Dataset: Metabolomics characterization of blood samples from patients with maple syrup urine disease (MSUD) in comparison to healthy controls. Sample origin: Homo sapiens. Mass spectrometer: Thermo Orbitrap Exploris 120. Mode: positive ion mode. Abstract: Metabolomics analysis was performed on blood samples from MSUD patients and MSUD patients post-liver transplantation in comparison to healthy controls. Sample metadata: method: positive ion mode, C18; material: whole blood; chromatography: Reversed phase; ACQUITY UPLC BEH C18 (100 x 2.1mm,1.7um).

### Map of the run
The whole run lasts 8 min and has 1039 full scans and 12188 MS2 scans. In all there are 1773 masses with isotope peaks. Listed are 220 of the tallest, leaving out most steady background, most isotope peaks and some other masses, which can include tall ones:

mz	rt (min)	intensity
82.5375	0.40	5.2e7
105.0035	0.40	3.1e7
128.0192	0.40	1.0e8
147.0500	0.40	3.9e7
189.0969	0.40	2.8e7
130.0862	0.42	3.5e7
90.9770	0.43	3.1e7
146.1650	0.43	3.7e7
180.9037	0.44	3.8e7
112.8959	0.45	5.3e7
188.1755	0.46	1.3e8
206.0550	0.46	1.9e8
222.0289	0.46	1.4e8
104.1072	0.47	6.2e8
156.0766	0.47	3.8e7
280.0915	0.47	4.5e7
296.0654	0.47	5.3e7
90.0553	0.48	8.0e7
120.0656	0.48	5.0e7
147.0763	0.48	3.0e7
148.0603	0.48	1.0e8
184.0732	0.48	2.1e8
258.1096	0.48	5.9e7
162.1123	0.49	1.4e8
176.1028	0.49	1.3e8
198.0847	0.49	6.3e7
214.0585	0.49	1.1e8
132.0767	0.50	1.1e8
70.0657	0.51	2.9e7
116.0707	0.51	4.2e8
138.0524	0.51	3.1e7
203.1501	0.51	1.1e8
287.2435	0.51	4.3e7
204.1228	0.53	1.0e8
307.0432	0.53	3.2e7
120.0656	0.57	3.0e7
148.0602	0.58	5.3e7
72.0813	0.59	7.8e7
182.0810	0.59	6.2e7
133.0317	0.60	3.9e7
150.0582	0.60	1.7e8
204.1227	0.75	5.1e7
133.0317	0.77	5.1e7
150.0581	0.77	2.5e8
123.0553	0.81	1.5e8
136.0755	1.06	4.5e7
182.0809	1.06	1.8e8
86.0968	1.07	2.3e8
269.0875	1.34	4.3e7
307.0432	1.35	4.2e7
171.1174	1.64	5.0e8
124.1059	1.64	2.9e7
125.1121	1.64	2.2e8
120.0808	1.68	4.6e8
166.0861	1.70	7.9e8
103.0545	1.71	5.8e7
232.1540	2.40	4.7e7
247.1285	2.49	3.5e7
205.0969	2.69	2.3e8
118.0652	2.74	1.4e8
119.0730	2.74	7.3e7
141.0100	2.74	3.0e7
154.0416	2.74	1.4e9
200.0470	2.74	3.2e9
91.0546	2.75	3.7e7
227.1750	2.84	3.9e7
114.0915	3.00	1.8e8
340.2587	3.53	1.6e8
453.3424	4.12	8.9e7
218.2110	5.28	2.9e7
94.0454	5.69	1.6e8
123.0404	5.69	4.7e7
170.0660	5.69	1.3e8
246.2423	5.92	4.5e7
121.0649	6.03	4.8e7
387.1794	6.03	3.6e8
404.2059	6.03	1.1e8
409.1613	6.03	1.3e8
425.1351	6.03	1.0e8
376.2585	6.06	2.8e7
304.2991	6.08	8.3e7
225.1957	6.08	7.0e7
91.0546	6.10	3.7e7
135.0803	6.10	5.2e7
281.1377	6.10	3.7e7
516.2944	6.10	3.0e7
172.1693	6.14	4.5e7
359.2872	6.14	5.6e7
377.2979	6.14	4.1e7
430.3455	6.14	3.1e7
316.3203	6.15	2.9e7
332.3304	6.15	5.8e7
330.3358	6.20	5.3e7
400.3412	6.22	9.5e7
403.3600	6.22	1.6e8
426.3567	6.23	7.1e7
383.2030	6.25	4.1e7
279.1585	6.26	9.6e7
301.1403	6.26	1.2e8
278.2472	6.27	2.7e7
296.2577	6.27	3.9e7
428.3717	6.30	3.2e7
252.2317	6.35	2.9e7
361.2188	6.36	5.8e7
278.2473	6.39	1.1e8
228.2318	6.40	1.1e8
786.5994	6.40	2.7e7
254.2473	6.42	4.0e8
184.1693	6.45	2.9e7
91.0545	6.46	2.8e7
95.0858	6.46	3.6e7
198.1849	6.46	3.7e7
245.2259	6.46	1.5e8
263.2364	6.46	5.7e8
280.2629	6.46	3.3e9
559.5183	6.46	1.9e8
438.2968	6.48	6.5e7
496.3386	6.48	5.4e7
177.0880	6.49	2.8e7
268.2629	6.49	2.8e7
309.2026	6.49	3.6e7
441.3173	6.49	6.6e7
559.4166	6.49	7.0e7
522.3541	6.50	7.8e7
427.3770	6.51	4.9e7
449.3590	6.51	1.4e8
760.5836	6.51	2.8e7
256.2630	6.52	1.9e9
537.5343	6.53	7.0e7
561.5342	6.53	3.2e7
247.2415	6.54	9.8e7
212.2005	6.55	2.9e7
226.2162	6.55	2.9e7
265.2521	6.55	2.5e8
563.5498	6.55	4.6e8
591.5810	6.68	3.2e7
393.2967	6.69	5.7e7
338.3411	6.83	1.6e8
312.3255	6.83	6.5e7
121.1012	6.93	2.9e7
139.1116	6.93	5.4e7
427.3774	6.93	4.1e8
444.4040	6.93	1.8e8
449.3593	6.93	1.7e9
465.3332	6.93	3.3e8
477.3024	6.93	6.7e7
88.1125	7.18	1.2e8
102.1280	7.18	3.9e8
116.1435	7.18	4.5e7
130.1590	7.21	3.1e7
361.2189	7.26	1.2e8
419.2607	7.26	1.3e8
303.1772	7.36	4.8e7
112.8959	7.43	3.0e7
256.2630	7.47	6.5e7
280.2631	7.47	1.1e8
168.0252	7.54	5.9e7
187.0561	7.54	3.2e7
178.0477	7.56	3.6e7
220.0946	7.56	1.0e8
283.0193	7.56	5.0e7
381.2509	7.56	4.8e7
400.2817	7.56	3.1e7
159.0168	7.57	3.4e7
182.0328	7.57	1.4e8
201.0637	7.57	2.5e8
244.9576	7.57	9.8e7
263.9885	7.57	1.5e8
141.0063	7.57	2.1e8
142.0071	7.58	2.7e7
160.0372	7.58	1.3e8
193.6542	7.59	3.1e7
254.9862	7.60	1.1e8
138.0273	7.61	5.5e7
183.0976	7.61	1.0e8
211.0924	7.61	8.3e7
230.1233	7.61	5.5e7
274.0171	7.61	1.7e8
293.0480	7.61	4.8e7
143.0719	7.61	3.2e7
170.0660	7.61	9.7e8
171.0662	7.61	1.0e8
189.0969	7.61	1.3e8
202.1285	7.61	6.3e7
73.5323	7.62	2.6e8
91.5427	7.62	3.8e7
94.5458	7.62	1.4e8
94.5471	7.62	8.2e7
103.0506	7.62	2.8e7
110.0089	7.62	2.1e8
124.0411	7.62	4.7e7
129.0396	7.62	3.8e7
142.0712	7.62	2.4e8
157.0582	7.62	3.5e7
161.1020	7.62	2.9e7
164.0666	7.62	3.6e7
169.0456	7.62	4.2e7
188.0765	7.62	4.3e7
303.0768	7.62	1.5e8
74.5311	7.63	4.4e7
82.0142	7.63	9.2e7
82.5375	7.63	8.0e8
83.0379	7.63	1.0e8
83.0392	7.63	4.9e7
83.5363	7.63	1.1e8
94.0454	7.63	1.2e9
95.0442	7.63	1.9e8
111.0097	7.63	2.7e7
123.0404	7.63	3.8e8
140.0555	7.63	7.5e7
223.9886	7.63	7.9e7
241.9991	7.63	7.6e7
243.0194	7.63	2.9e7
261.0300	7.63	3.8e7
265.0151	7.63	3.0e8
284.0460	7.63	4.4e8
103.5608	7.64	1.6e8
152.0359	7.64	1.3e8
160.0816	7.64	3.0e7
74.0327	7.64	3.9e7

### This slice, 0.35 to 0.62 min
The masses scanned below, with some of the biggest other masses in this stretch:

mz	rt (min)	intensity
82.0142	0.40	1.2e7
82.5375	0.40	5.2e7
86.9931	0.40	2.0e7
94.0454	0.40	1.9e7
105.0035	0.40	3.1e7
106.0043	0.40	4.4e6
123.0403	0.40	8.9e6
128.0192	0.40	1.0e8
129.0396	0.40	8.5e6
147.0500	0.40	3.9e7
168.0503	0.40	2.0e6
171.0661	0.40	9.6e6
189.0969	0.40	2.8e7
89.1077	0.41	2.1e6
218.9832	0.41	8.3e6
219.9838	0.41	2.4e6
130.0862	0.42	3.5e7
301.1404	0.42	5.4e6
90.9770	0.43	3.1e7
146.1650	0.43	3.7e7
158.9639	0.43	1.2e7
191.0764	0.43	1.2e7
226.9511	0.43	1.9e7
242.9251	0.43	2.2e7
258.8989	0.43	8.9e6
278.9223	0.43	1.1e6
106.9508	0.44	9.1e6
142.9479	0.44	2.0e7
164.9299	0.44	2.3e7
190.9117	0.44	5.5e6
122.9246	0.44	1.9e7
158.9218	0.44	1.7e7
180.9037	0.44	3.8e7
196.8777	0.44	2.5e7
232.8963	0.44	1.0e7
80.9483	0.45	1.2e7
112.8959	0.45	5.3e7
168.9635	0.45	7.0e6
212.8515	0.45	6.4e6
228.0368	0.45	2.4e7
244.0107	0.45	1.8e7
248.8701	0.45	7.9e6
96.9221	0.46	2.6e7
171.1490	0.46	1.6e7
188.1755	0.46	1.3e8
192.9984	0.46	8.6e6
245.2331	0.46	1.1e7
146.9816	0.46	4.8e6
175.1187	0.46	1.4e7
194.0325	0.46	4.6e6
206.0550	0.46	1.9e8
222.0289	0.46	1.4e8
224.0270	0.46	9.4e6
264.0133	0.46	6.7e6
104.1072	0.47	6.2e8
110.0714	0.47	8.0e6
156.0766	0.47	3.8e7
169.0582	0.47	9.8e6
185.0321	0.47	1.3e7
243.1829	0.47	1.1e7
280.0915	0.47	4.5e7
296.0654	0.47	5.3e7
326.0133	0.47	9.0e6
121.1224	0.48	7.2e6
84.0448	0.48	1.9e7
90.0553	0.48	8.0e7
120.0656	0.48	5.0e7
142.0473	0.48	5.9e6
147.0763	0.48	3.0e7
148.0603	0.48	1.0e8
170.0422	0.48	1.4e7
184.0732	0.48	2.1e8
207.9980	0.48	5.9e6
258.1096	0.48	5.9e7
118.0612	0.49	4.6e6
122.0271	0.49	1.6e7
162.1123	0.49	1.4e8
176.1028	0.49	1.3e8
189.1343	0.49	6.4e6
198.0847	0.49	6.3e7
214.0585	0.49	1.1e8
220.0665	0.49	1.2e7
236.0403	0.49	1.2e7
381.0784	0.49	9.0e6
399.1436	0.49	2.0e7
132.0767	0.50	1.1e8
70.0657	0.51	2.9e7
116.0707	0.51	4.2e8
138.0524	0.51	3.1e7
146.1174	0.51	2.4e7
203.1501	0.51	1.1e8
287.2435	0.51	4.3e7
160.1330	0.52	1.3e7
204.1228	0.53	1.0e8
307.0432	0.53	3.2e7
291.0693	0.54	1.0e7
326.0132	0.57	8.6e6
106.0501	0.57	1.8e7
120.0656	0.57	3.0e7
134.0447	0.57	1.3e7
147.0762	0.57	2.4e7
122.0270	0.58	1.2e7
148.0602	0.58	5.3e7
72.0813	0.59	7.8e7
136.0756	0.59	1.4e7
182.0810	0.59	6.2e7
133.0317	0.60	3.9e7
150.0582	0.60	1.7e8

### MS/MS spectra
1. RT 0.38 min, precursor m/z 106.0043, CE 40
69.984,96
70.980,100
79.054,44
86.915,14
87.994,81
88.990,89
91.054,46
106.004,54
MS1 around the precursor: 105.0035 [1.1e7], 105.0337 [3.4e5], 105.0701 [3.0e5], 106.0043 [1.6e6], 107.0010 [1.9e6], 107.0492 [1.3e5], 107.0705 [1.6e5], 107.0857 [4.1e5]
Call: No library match. No confident formula. Precursor loses H2O to 87.994, 2 H2O to 69.984.

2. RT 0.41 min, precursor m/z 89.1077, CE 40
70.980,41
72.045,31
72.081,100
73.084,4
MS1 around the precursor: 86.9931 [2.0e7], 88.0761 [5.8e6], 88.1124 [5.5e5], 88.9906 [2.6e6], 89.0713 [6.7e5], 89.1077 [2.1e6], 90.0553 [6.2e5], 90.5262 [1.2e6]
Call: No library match. No confident formula. Precursor loses NH3 to 72.081. By mass alone: 72.081 C4H10N+. The spectrum may be mixed.

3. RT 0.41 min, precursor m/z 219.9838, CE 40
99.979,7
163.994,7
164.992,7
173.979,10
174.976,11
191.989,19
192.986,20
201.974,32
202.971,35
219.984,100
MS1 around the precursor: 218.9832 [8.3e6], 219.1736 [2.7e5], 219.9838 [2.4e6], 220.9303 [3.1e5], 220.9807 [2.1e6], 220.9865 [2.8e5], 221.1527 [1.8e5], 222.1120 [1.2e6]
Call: Reads as inorganic or metal-containing ion.

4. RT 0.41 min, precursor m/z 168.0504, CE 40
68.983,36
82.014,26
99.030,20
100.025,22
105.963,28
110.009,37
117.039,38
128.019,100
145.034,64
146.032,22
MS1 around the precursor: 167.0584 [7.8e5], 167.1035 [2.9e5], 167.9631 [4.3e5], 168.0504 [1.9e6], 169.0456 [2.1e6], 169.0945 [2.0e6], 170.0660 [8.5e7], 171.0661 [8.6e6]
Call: Probably not a sample metabolite as such: magnesium adduct ion, MgC6H10NO3+.

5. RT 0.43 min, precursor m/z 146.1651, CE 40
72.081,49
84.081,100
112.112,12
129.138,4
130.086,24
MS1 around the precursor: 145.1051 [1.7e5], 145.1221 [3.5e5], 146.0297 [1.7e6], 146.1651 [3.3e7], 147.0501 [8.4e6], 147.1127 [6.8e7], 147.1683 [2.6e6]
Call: C7H19N3, seen as [M+H]+; assigned to spermidine, NCCCCNCCCN. Much of the strong signal is not assigned to this ion.

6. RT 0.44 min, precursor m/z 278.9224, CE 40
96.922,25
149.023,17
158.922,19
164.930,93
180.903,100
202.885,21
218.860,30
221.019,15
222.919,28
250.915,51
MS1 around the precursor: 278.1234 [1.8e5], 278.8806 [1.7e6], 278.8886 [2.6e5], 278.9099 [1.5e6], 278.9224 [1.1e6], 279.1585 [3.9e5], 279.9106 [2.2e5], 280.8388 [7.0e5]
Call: Reads as inorganic or metal-containing ion. The spectrum may be mixed.

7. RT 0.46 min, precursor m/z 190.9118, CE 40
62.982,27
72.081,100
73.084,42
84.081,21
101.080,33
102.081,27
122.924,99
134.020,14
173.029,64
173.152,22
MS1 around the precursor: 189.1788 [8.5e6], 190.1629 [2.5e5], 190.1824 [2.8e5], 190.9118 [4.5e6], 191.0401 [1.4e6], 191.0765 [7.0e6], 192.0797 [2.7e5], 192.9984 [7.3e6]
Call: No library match. No confident formula. The spectrum may be mixed.

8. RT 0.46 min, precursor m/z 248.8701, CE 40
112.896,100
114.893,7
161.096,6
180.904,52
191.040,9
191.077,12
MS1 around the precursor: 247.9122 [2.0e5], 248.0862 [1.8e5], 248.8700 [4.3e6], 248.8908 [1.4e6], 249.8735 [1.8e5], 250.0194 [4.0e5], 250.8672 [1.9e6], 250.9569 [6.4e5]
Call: Reads as inorganic or metal-containing ion.

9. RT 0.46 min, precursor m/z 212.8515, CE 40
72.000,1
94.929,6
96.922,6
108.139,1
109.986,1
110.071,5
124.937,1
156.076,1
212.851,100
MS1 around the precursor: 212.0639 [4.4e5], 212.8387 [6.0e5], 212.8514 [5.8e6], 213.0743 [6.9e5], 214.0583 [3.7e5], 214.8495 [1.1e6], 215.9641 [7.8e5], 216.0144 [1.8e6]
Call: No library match. No confident formula.

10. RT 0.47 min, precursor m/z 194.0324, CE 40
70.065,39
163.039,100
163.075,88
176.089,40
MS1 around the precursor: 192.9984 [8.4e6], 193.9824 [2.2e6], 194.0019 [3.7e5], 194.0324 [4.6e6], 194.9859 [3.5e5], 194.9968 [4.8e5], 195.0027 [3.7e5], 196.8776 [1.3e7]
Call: The ion is C6H9KN3O2+. Another ion of the same compound would help confirm this. Much of the strong signal is not assigned to this ion.

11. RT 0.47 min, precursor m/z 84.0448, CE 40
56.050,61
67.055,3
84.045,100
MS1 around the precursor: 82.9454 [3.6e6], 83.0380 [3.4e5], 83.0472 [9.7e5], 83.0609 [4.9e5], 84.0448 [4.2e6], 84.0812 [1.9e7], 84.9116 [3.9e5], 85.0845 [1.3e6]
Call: Best ion formula, uncertain: C4H6NO+. The spectrum may be mixed.
Fragment ions:
84.045: precursor
56.050: C3H6N+ (loss of CO)

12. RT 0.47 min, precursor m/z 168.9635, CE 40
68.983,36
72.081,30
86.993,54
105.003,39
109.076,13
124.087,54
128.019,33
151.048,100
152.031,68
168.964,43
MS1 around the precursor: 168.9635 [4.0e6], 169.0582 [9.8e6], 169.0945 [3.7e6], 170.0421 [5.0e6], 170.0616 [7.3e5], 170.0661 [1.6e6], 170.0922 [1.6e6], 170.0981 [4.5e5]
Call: Best ion formula, uncertain: CH2N2O6P+. May be an in-source fragment. Much of the strong signal is not assigned to this ion. The spectrum may be mixed.

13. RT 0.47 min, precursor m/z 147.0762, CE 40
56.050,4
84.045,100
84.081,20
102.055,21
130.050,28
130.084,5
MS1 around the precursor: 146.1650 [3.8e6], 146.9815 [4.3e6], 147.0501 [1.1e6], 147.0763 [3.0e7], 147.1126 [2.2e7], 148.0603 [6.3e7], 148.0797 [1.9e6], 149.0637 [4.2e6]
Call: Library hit: Glutamine; C5H10N2O3; [M+H]+; NC(=O)CCC(N)C(=O)O. Compound class: Carboxylic acids and derivatives.
Fragment ions:
130.050: C5H8NO3+ (loss of NH3)
102.055: C4H8NO2+ (loss of CH3NO)
84.045: C4H6NO+ (loss of CH5NO2)
56.050: C3H6N+ (loss of C2H5NO3)

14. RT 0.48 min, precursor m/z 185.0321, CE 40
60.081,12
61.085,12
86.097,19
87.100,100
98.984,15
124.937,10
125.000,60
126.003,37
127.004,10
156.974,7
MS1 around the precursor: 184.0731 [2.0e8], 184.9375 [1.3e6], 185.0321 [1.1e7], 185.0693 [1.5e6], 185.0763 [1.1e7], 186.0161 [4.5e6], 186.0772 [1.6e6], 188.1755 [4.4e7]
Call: Elutes with scan 13, and the two masses fit one molecule, C5H10N2O3, as [M+H]+ there and [M+K]+ here. The ion is then C5H10KN2O3+.

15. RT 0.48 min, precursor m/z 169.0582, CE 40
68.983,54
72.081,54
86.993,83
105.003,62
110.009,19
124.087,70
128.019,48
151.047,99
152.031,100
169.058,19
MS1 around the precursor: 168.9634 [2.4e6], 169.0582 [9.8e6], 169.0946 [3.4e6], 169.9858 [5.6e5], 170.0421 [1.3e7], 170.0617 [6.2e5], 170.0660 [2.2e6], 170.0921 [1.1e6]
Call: Appears at about the same time as scan 13, and together they fit one molecule, C5H10N2O3, as [M+H]+ there and [M+Na]+ here. [M+Na]+ of C5H10N2O3, probably Glutamine, NC(=O)CCC(N)C(=O)O. Class: Carboxylic acids and derivatives.
Structure candidates for C5H10N2O3 [M+Na]+, most likely first:
Glutamine, NC(=O)CCC(N)C(=O)O (74%)
other (26%)
Fragment ions:
169.058: precursor
152.031: C5H7NNaO3+ (loss of NH3)
151.047: C5H8N2NaO2+ (loss of H2O)
72.081: C4H10N+ (loss of CNNaO3)

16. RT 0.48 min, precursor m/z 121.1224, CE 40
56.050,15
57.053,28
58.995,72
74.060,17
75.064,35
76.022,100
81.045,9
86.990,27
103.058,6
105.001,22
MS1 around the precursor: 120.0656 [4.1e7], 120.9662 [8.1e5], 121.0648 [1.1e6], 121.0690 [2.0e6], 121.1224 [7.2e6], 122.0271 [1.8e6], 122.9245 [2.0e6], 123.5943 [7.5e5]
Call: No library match. No confident formula.

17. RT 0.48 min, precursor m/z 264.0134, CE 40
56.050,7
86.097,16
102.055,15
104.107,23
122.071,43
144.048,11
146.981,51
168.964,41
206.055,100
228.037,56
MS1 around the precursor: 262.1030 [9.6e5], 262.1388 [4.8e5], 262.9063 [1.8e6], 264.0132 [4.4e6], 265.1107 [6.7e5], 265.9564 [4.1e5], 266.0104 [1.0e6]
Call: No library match. No confident formula. Precursor loses HCl to 228.037. By mass alone: 56.050 C3H6N+.

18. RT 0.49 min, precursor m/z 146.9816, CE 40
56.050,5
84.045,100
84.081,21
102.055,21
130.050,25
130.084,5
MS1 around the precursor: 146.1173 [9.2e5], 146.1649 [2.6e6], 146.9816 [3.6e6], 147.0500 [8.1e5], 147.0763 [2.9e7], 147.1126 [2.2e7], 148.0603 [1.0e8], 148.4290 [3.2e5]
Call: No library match. No confident formula. The spectrum may be mixed.

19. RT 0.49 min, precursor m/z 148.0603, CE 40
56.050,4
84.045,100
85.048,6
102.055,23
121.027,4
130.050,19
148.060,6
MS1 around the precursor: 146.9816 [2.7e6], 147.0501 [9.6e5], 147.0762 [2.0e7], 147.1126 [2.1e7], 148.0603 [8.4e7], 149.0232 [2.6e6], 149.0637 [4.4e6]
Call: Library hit: glutamic acid; C5H9NO4; [M+H]+; NC(CCC(=O)O)C(=O)O. Belongs to Carboxylic acids and derivatives.
Fragment ions:
148.060: precursor
130.050: C5H8NO3+ (loss of H2O)
102.055: C4H8NO2+ (loss of CH2O2)
84.045: C4H6NO+ (loss of CH2O2 + H2O)
56.050: C3H6N+ (loss of C2H4O4)

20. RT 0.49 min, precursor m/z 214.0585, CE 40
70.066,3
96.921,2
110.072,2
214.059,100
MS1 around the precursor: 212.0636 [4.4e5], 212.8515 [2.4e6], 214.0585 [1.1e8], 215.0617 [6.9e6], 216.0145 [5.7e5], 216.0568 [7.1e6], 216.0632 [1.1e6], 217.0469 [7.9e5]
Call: [M+K]+ of C6H13N3O3, probably Citrulline, NC(=O)NCCCC(N)C(=O)O. Class: Carboxylic acids and derivatives. Another ion of the same compound would help confirm this.
Fragment ions:
214.059: precursor
110.072: C5H8N3+
70.066: C4H8N+ (loss of C2H5KN2O3)

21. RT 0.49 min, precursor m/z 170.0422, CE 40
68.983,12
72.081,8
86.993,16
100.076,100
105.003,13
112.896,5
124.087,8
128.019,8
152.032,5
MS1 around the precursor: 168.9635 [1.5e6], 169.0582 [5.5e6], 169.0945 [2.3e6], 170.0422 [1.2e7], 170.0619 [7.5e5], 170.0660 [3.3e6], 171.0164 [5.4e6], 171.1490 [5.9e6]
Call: Appears at about the same time as scan 19, and the two masses fit one molecule, C5H9NO4, as [M+H]+ there and [M+Na]+ here. So this ion is probably C5H9NNaO4+.

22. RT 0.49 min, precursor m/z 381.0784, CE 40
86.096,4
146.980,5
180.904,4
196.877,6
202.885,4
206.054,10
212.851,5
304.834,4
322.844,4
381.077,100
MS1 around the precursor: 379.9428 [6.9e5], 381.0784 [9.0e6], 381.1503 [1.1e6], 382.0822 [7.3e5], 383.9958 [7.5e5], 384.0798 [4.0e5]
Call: Reads as inorganic or metal-containing ion.

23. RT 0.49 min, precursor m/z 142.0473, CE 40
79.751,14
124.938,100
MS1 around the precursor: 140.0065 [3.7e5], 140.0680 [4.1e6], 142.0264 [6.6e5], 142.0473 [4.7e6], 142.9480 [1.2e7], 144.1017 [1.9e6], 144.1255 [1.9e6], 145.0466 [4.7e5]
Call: The ion is C4H9NNaO3+. Another ion of the same compound would help confirm this. Much of the strong signal is not assigned to this ion.

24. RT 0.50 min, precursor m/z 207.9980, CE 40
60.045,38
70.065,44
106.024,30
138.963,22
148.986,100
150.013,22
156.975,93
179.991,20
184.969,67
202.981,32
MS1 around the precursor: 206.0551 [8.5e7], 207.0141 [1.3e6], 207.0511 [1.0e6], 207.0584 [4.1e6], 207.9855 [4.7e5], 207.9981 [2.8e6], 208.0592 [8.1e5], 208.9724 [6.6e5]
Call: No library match. No confident formula.

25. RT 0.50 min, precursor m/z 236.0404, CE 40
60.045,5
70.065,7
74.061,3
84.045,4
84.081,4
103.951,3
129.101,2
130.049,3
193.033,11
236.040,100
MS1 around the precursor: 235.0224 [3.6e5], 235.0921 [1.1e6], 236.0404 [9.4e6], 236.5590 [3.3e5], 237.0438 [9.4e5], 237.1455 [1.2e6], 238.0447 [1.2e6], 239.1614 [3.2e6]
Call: The ion is C6H12KN3NaO3+. Another ion of the same compound would help confirm this.
Fragment ions:
236.040: precursor
84.081: C5H10N+ (loss of CH2KN2NaO3)
84.045: C4H6NO+ (loss of C2H6KN2NaO2)
74.061: C3H8NO+ (loss of C3H4KN2NaO2)
70.065: C4H8N+ (loss of C2H4KN2NaO3)
60.045: C2H6NO+ (loss of C4H6KN2NaO2)

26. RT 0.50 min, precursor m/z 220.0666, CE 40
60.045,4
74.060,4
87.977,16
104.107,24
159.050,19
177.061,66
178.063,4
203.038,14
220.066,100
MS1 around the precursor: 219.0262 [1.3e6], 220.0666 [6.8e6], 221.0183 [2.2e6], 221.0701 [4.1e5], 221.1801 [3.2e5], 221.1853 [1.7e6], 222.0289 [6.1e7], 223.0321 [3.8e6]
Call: Appears at about the same time as scan 20, and the two masses fit one molecule, C6H13N3O3, as [M+K]+ there and [M+2Na-H]+ here. Going by this scan only: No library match. No confident formula. Precursor loses HNCO to 177.061.

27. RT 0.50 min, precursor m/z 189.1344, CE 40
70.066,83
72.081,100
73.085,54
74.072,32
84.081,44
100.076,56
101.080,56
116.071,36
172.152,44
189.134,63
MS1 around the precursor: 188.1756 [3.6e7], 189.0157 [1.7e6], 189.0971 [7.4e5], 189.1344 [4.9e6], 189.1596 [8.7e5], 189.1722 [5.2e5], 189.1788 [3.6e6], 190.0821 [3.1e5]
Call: [M+H]+ of C7H16N4O2; a weak lead is Targinine, CNC(=N)NCCCC(N)C(=O)O or something close to it. The spectrum may be mixed.
Structure candidates for C7H16N4O2 [M+H]+, most likely first:
Targinine, CNC(=N)NCCCC(N)C(=O)O (36%)
(4-amino-4-carboxybutyl)-(diaminomethylidene)-methylazanium, C[N+](CCCC(N)C(=O)[O-])=C(N)N (3%)
other (61%)
Fragment ions:
189.134: precursor
116.071: C5H10NO2+ (loss of C2H7N3)
100.076: C5H10NO+ (loss of C2H7N3O)
84.081: C5H10N+ (loss of C2H7N3O2)
72.081: C4H10N+ (loss of C3H7N3O2)
70.066: C4H8N+ (loss of C3H9N3O2)

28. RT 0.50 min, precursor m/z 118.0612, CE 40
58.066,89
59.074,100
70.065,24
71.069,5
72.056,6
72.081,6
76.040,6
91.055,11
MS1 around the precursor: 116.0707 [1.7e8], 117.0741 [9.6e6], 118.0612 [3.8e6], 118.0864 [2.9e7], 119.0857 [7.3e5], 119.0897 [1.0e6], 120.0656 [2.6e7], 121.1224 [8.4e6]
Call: Likely formula C3H7N3O2 ([M+H]+, ion C3H8N3O2+). The spectrum may be mixed.

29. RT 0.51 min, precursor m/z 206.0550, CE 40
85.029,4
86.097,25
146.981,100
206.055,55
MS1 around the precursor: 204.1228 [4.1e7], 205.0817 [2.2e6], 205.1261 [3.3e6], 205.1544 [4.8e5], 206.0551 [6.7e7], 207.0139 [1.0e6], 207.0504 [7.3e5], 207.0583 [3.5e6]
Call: [M+Na]+ of C5H14NO4P, probably Phosphocholine, C[N+](C)(C)CCOP(=O)([O-])O. Class: Organic phosphoric acids and derivatives.
Structure candidates for C5H14NO4P [M+Na]+, most likely first:
Phosphocholine, C[N+](C)(C)CCOP(=O)([O-])O (90%)
other (10%)
Fragment ions:
206.055: precursor
146.981: C2H5NaO4P+ (loss of C3H9N)
86.097: C5H12N+ (loss of H2NaO4P)

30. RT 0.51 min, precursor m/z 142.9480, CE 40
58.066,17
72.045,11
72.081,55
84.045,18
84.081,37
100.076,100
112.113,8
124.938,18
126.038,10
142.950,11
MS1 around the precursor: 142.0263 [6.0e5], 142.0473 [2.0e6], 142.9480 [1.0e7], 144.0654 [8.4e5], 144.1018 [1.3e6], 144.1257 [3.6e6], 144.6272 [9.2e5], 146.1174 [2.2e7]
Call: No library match. No confident formula. Precursor loses H2O to 124.938.

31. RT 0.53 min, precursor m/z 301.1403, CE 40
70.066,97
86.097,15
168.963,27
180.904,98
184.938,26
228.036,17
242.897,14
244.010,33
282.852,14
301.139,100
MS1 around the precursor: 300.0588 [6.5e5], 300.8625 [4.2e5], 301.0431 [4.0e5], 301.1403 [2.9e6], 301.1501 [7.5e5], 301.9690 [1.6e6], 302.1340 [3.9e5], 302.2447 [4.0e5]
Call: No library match. No confident formula. By mass alone: 86.097 C5H12N+, 70.066 C4H8N+.

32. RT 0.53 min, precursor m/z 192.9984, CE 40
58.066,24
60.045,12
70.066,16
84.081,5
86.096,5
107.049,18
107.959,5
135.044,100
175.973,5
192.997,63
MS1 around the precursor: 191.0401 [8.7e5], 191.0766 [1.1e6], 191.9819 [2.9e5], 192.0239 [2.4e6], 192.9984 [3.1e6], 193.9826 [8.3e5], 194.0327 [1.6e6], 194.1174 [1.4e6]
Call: Best ion formula, uncertain: C4H7KN2NaO3+. Another ion of the same compound would help confirm this. Much of the strong signal is not assigned to this ion.

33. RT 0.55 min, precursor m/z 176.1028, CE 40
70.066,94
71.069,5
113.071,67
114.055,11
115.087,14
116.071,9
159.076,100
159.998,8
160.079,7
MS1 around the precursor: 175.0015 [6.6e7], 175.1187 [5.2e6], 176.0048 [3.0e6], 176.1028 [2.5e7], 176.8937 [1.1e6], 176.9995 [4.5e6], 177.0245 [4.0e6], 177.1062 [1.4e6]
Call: Elutes with scan 20, and the two masses fit one molecule, C6H13N3O3, as [M+K]+ there and [M+H]+ here. [M+H]+ of Citrulline (C6H13N3O3); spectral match. NC(=O)NCCCC(N)C(=O)O. Belongs to Organic acids and derivatives > Carboxylic acids and derivatives.
Fragment ions:
159.076: C6H11N2O3+ (loss of NH3)
116.071: C5H10NO2+ (piece *CCCC(N)C(=O)O)
115.087: C5H11N2O+ (loss of CH3NO2)
114.055: C5H8NO2+ (loss of CH6N2O)
113.071: C5H9N2O+ (loss of CH5NO2)
70.066: C4H8N+ (loss of C2H6N2O3)

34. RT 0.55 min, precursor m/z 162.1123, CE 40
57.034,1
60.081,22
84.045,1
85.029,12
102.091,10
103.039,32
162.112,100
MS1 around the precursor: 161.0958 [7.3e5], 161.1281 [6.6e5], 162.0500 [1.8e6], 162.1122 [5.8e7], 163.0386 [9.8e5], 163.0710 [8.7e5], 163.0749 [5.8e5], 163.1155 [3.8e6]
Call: The ion is C7H16NO3+. Class: Organonitrogen compounds.
Fragment ions:
162.112: precursor
103.039: C4H7O3+ (loss of C3H9N)
102.091: C5H12NO+ (loss of C2H4O2)
85.029: C4H5O2+
84.045: C4H6NO+
60.081: C3H10N+ (loss of C4H6O3)
57.034: C3H5O+ (loss of C4H11NO2)

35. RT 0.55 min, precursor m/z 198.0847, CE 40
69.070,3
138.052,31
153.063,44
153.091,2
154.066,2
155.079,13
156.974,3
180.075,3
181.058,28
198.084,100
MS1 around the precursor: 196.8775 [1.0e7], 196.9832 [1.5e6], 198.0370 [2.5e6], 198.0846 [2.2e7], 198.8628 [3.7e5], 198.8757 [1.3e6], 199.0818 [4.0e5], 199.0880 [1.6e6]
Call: Elutes with scan 20, and together they fit one molecule, C6H13N3O3, as [M+K]+ there and [M+Na]+ here. C6H13N3O3, seen as [M+Na]+. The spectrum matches Citrulline, C(CCNC(N)=O)C(N)C(=O)O (MSI level 2). Class: Carboxylic acids and derivatives.
Fragment ions:
198.084: precursor
181.058: C6H10N2NaO3+ (loss of NH3)
180.075: C6H11N3NaO2+ (loss of H2O)
155.079: C5H12N2NaO2+ (loss of HNCO)
153.063: C5H10N2NaO2+ (loss of CH3NO)
138.052: C5H9NNaO2+ (loss of CH4N2O)

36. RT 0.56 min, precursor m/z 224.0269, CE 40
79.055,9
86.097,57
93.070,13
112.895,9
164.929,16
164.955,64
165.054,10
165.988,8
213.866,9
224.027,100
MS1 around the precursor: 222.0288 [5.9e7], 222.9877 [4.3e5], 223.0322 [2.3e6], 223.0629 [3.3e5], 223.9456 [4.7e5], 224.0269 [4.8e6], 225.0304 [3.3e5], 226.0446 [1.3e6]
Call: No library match. No confident formula.

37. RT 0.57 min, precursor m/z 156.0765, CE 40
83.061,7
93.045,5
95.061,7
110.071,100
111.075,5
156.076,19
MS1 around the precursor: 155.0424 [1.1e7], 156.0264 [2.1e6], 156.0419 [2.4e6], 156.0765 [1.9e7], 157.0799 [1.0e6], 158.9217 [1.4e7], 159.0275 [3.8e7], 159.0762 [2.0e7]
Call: Putatively histidine (C6H9N3O2, [M+H]+): NC(Cc1cnc[nH]1)C(=O)O. Class: Organic acids and derivatives / Carboxylic acids and derivatives.
Fragment ions:
156.076: precursor
110.071: C5H8N3+ histidine immonium
95.061: C5H7N2+ (loss of CH3NO2)
93.045: C5H5N2+ (loss of CH5NO2)
83.061: C4H7N2+ (piece *Cc1cnc[nH]1)

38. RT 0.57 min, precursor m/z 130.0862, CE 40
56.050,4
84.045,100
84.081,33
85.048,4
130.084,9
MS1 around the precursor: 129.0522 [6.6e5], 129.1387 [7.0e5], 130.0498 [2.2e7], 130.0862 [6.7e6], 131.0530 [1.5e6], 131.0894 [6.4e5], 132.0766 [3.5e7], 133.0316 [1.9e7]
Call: Likely formula C6H11NO2 ([M+H]+, ion C6H12NO2+). Class: Carboxylic acids and derivatives.
Structure candidates for C6H11NO2 [M+H]+, most likely first:
Pipecolic acid, O=C(O)C1CCCCN1 (34%)
other (66%)
Fragment ions:
84.081: C5H10N+ (loss of CH2O2)
84.045: C4H6NO+ (loss of C2H6O)
56.050: C3H6N+ (loss of C3H6O2)

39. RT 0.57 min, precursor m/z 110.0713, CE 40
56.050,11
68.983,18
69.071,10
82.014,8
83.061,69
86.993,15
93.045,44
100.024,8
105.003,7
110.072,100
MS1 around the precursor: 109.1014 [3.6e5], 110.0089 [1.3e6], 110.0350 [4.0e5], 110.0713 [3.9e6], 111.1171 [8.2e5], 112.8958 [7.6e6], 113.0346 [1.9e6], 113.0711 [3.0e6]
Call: Comes out with scan 20, whose fragments include this mass, so it may be a piece formed before the scan. From this scan alone: The ion is C5H8N3+. May be an in-source fragment.
Fragment ions:
110.072: precursor
93.045: C5H5N2+ (loss of NH3)
83.061: C4H7N2+ (loss of HCN)
56.050: C3H6N+ (loss of C2H2N2)

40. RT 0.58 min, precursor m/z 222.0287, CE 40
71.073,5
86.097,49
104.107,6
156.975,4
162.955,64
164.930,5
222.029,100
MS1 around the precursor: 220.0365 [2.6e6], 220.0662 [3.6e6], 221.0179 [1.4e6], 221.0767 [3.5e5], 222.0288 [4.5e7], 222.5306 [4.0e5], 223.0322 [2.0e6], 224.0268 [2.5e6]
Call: Appears at about the same time as scan 29, and together they fit one molecule, C5H14NO4P, as [M+Na]+ there and [M+K]+ here. C5H14NO4P, seen as [M+K]+; assigned to Phosphocholine, C[N+](C)(C)CCOP(=O)([O-])O.
Structure candidates for C5H14NO4P [M+K]+, most likely first:
Phosphocholine, C[N+](C)(C)CCOP(=O)([O-])O (91%)
other (9%)
Fragment ions:
222.029: precursor
162.955: C2H5KO4P+ (loss of C3H9N)
104.107: C5H14NO+ choline
86.097: C5H12N+ (loss of H2KO4P)

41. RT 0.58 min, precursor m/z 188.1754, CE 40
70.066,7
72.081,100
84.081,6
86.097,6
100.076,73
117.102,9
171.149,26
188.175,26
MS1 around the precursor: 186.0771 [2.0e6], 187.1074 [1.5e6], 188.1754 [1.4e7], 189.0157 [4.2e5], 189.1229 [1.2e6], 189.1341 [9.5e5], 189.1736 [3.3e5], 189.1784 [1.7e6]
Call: N1-Acetylspermidine, C9H21N3O, [M+H]+, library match (level 2). SMILES CC(=O)NCCCNCCCCN. Compound class: Carboximidic acids and derivatives.
Fragment ions:
188.175: precursor
171.149: C9H19N2O+ (loss of NH3)
117.102: C5H13N2O+ (piece *NCCCNC(C)=O)
100.076: C5H10NO+ (piece *CCCNC(C)=O)
86.097: C5H12N+ (loss of C4H10N2O)
84.081: C5H10N+ (loss of C4H12N2O)
72.081: C4H10N+ (piece *CCCCN)
70.066: C4H8N+ (loss of C5H14N2O)

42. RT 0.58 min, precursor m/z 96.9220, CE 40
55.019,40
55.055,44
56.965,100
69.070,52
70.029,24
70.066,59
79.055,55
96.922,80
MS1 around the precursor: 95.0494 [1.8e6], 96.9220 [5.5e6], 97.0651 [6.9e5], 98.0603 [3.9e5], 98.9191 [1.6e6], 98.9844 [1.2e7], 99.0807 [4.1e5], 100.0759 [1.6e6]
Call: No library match. No confident formula.

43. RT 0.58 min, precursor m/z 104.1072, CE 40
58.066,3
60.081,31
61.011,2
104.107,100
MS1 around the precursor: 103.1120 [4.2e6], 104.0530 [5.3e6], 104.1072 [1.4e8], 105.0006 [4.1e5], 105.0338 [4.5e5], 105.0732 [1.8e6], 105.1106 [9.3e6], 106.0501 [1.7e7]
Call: The ion is C5H14NO+. Class: Organonitrogen compounds. May be an in-source fragment.
Fragment ions:
104.107: precursor
60.081: C3H10N+ (loss of C2H4O)
58.066: C3H8N+ (loss of C2H6O)

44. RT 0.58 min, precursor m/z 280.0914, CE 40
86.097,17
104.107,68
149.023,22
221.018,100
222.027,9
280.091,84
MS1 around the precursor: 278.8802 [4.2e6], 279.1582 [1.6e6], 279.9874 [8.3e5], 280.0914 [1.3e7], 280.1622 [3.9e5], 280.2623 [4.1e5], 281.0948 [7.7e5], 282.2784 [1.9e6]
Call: Putatively Glycero-3-phosphocholine (C8H20NO6P, [M+Na]+): C[N+](C)(C)CCOP(=O)([O-])OCC(O)CO. Class: Lipids and lipid-like molecules > Glycerophospholipids.
Fragment ions:
280.091: precursor
221.018: C5H11NaO6P+ (piece *CCOP(=O)([O-])OCC(O)CO)
104.107: C5H14NO+ choline
86.097: C5H12N+ (loss of C3H8NaO6P)

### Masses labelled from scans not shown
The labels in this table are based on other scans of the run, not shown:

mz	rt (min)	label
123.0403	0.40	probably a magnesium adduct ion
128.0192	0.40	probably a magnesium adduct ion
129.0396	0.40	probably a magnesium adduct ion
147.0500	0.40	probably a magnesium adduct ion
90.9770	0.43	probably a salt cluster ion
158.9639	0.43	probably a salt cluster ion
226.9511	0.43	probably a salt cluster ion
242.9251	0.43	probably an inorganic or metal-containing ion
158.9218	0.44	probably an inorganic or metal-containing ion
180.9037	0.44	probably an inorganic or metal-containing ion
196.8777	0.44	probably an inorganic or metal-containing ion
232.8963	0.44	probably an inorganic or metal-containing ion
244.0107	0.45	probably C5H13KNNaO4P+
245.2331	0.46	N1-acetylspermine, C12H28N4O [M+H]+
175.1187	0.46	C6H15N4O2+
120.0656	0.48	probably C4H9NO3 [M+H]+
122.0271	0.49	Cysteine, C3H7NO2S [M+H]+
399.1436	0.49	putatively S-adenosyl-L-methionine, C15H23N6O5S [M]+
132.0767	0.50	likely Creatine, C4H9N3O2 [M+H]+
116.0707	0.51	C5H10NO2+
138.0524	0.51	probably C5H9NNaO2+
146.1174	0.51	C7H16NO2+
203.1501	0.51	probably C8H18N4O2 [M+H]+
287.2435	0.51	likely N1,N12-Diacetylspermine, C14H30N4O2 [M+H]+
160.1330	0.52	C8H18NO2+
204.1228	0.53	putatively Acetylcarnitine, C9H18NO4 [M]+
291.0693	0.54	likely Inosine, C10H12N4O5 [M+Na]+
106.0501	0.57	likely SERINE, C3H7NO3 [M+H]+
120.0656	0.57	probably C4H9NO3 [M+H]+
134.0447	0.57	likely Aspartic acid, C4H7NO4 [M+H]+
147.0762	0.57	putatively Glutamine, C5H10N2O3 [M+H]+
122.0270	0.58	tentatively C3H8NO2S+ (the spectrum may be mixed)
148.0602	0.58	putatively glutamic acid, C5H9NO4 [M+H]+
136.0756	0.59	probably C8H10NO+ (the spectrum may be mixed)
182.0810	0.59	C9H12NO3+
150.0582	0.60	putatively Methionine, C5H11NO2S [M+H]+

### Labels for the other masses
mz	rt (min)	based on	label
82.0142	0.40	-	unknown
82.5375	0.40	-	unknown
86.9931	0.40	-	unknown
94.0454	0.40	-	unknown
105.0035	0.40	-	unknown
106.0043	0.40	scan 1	unknown
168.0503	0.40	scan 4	probably a magnesium adduct ion
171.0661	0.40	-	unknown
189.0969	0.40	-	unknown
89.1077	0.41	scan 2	unknown
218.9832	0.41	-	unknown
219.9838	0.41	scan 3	probably an inorganic or metal-containing ion
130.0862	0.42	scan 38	probably C6H11NO2 [M+H]+
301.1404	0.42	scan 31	unknown
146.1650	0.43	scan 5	likely spermidine, C7H19N3 [M+H]+ (the spectrum may be mixed)
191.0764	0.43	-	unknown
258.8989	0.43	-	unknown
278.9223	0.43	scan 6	probably an inorganic or metal-containing ion
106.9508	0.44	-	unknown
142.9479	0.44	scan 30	unknown
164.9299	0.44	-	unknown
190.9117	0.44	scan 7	unknown
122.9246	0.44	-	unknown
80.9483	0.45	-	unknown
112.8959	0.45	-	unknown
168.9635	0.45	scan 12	tentatively CH2N2O6P+ (the spectrum may be mixed)
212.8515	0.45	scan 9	unknown
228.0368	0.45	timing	probably [M+2Na-H]+ of the molecule that gives 206.0550 (likely Phosphocholine)
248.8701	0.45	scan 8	probably an inorganic or metal-containing ion
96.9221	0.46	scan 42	unknown
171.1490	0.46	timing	probably [M+H-NH3]+ of the molecule that gives 188.1755 (putatively N1-Acetylspermidine)
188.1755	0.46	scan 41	putatively N1-Acetylspermidine, C9H21N3O [M+H]+
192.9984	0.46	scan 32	tentatively C4H7KN2NaO3+ (the spectrum may be mixed)
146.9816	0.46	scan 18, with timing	probably an in-source fragment of the molecule that gives 206.0550 (likely Phosphocholine)
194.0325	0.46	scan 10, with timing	probably [M+K]+ of the molecule that gives 156.0766 (putatively histidine)
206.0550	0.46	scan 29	likely Phosphocholine, C5H14NO4P [M+Na]+
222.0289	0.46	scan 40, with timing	probably [M+K]+ of the molecule that gives 206.0550 (likely Phosphocholine)
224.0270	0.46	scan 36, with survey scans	probably an isotope peak of 222.0289
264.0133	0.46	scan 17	unknown
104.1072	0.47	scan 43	C5H14NO+
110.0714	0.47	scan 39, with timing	C5H8N3+, probably an in-source fragment of the molecule that gives 156.0766 (putatively histidine)
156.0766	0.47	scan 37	putatively histidine, C6H9N3O2 [M+H]+
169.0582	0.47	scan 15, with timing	probably [M+Na]+ of the molecule that gives 147.0763 (putatively Glutamine)
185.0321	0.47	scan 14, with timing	probably [M+K]+ of the molecule that gives 147.0763 (putatively Glutamine)
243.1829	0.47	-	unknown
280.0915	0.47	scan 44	putatively Glycero-3-phosphocholine, C8H20NO6P [M+Na]+
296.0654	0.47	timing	probably [M+K]+ of the molecule that gives 280.0915 (putatively Glycero-3-phosphocholine)
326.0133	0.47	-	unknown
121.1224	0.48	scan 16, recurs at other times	unknown (perhaps background, or a peak's tail)
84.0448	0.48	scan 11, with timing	C4H6NO+, probably an in-source fragment of the molecule that gives 148.0603 (putatively glutamic acid)
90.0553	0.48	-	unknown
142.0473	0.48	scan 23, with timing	probably [M+Na]+ of the molecule that gives 120.0656 (C4H9NO3)
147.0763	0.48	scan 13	putatively Glutamine, C5H10N2O3 [M+H]+
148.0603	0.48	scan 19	putatively glutamic acid, C5H9NO4 [M+H]+
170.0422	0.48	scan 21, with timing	probably [M+Na]+ of the molecule that gives 148.0603 (putatively glutamic acid)
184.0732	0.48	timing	probably [M+H]+ of the molecule that gives 206.0550 (likely Phosphocholine)
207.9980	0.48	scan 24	unknown
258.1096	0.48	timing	probably [M+H]+ of the molecule that gives 280.0915 (putatively Glycero-3-phosphocholine)
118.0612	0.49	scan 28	probably C3H7N3O2 [M+H]+ (the spectrum may be mixed)
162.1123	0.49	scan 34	C7H16NO3+
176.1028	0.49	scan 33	putatively Citrulline, C6H13N3O3 [M+H]+
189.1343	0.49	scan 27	tentatively Targinine or an isomer, C7H16N4O2 [M+H]+ (the spectrum may be mixed)
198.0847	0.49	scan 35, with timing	probably [M+Na]+ of the molecule that gives 176.1028 (putatively Citrulline)
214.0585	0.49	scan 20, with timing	probably [M+K]+ of the molecule that gives 176.1028 (putatively Citrulline)
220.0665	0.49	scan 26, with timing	probably [M+2Na-H]+ of the molecule that gives 176.1028 (putatively Citrulline)
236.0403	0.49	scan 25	probably C6H12KN3NaO3+
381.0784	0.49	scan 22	probably an inorganic or metal-containing ion
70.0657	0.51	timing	probably an in-source fragment of the molecule that gives 176.1028 (putatively Citrulline)
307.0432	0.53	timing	probably [M+K]+ of the molecule that gives 291.0693 (likely Inosine)
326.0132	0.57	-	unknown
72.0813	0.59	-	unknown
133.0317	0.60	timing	probably [M+H-NH3]+ of the molecule that gives 150.0582 (putatively Methionine)

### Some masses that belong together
- At 0.46 min, 2 masses probably come from one molecule, putatively N1-Acetylspermidine (C9H21N3O): 188.1755 [M+H]+ and 171.1490 [M+H-NH3]+.
- At 0.46 min, 5 masses probably come from one molecule, likely Phosphocholine (C5H14NO4P): 206.0550 [M+Na]+, 184.0732 [M+H]+, 222.0289 [M+K]+, 228.0368 [M+2Na-H]+ and 146.9816 fragment.
- At 0.47 min, 3 masses probably come from one molecule, putatively Glycero-3-phosphocholine (C8H20NO6P): 280.0915 [M+Na]+, 258.1096 [M+H]+ and 296.0654 [M+K]+.
- At 0.47 min, 3 masses probably come from one molecule, putatively histidine (C6H9N3O2): 156.0766 [M+H]+, 194.0325 [M+K]+ and 110.0714 fragment.
- At 0.48 min, 3 masses probably come from one molecule, putatively glutamic acid (C5H9NO4): 148.0603 [M+H]+, 170.0422 [M+Na]+ and 84.0448 fragment.
- At 0.48 min, 3 masses probably come from one molecule, putatively Glutamine (C5H10N2O3): 147.0763 [M+H]+, 169.0582 [M+Na]+ and 185.0321 [M+K]+.
- At 0.48 min, 2 masses probably come from one molecule, C4H9NO3: 120.0656 [M+H]+ and 142.0473 [M+Na]+.
- At 0.49 min, 5 masses probably come from one molecule, putatively Citrulline (C6H13N3O3): 176.1028 [M+H]+, 198.0847 [M+Na]+, 214.0585 [M+K]+, 220.0665 [M+2Na-H]+ and 70.0657 fragment.
- At 0.54 min, 2 masses probably come from one molecule, likely Inosine (C10H12N4O5): 291.0693 [M+Na]+ and 307.0432 [M+K]+.
- At 0.60 min, 2 masses probably come from one molecule, putatively Methionine (C5H11NO2S): 150.0582 [M+H]+ and 133.0317 [M+H-NH3]+.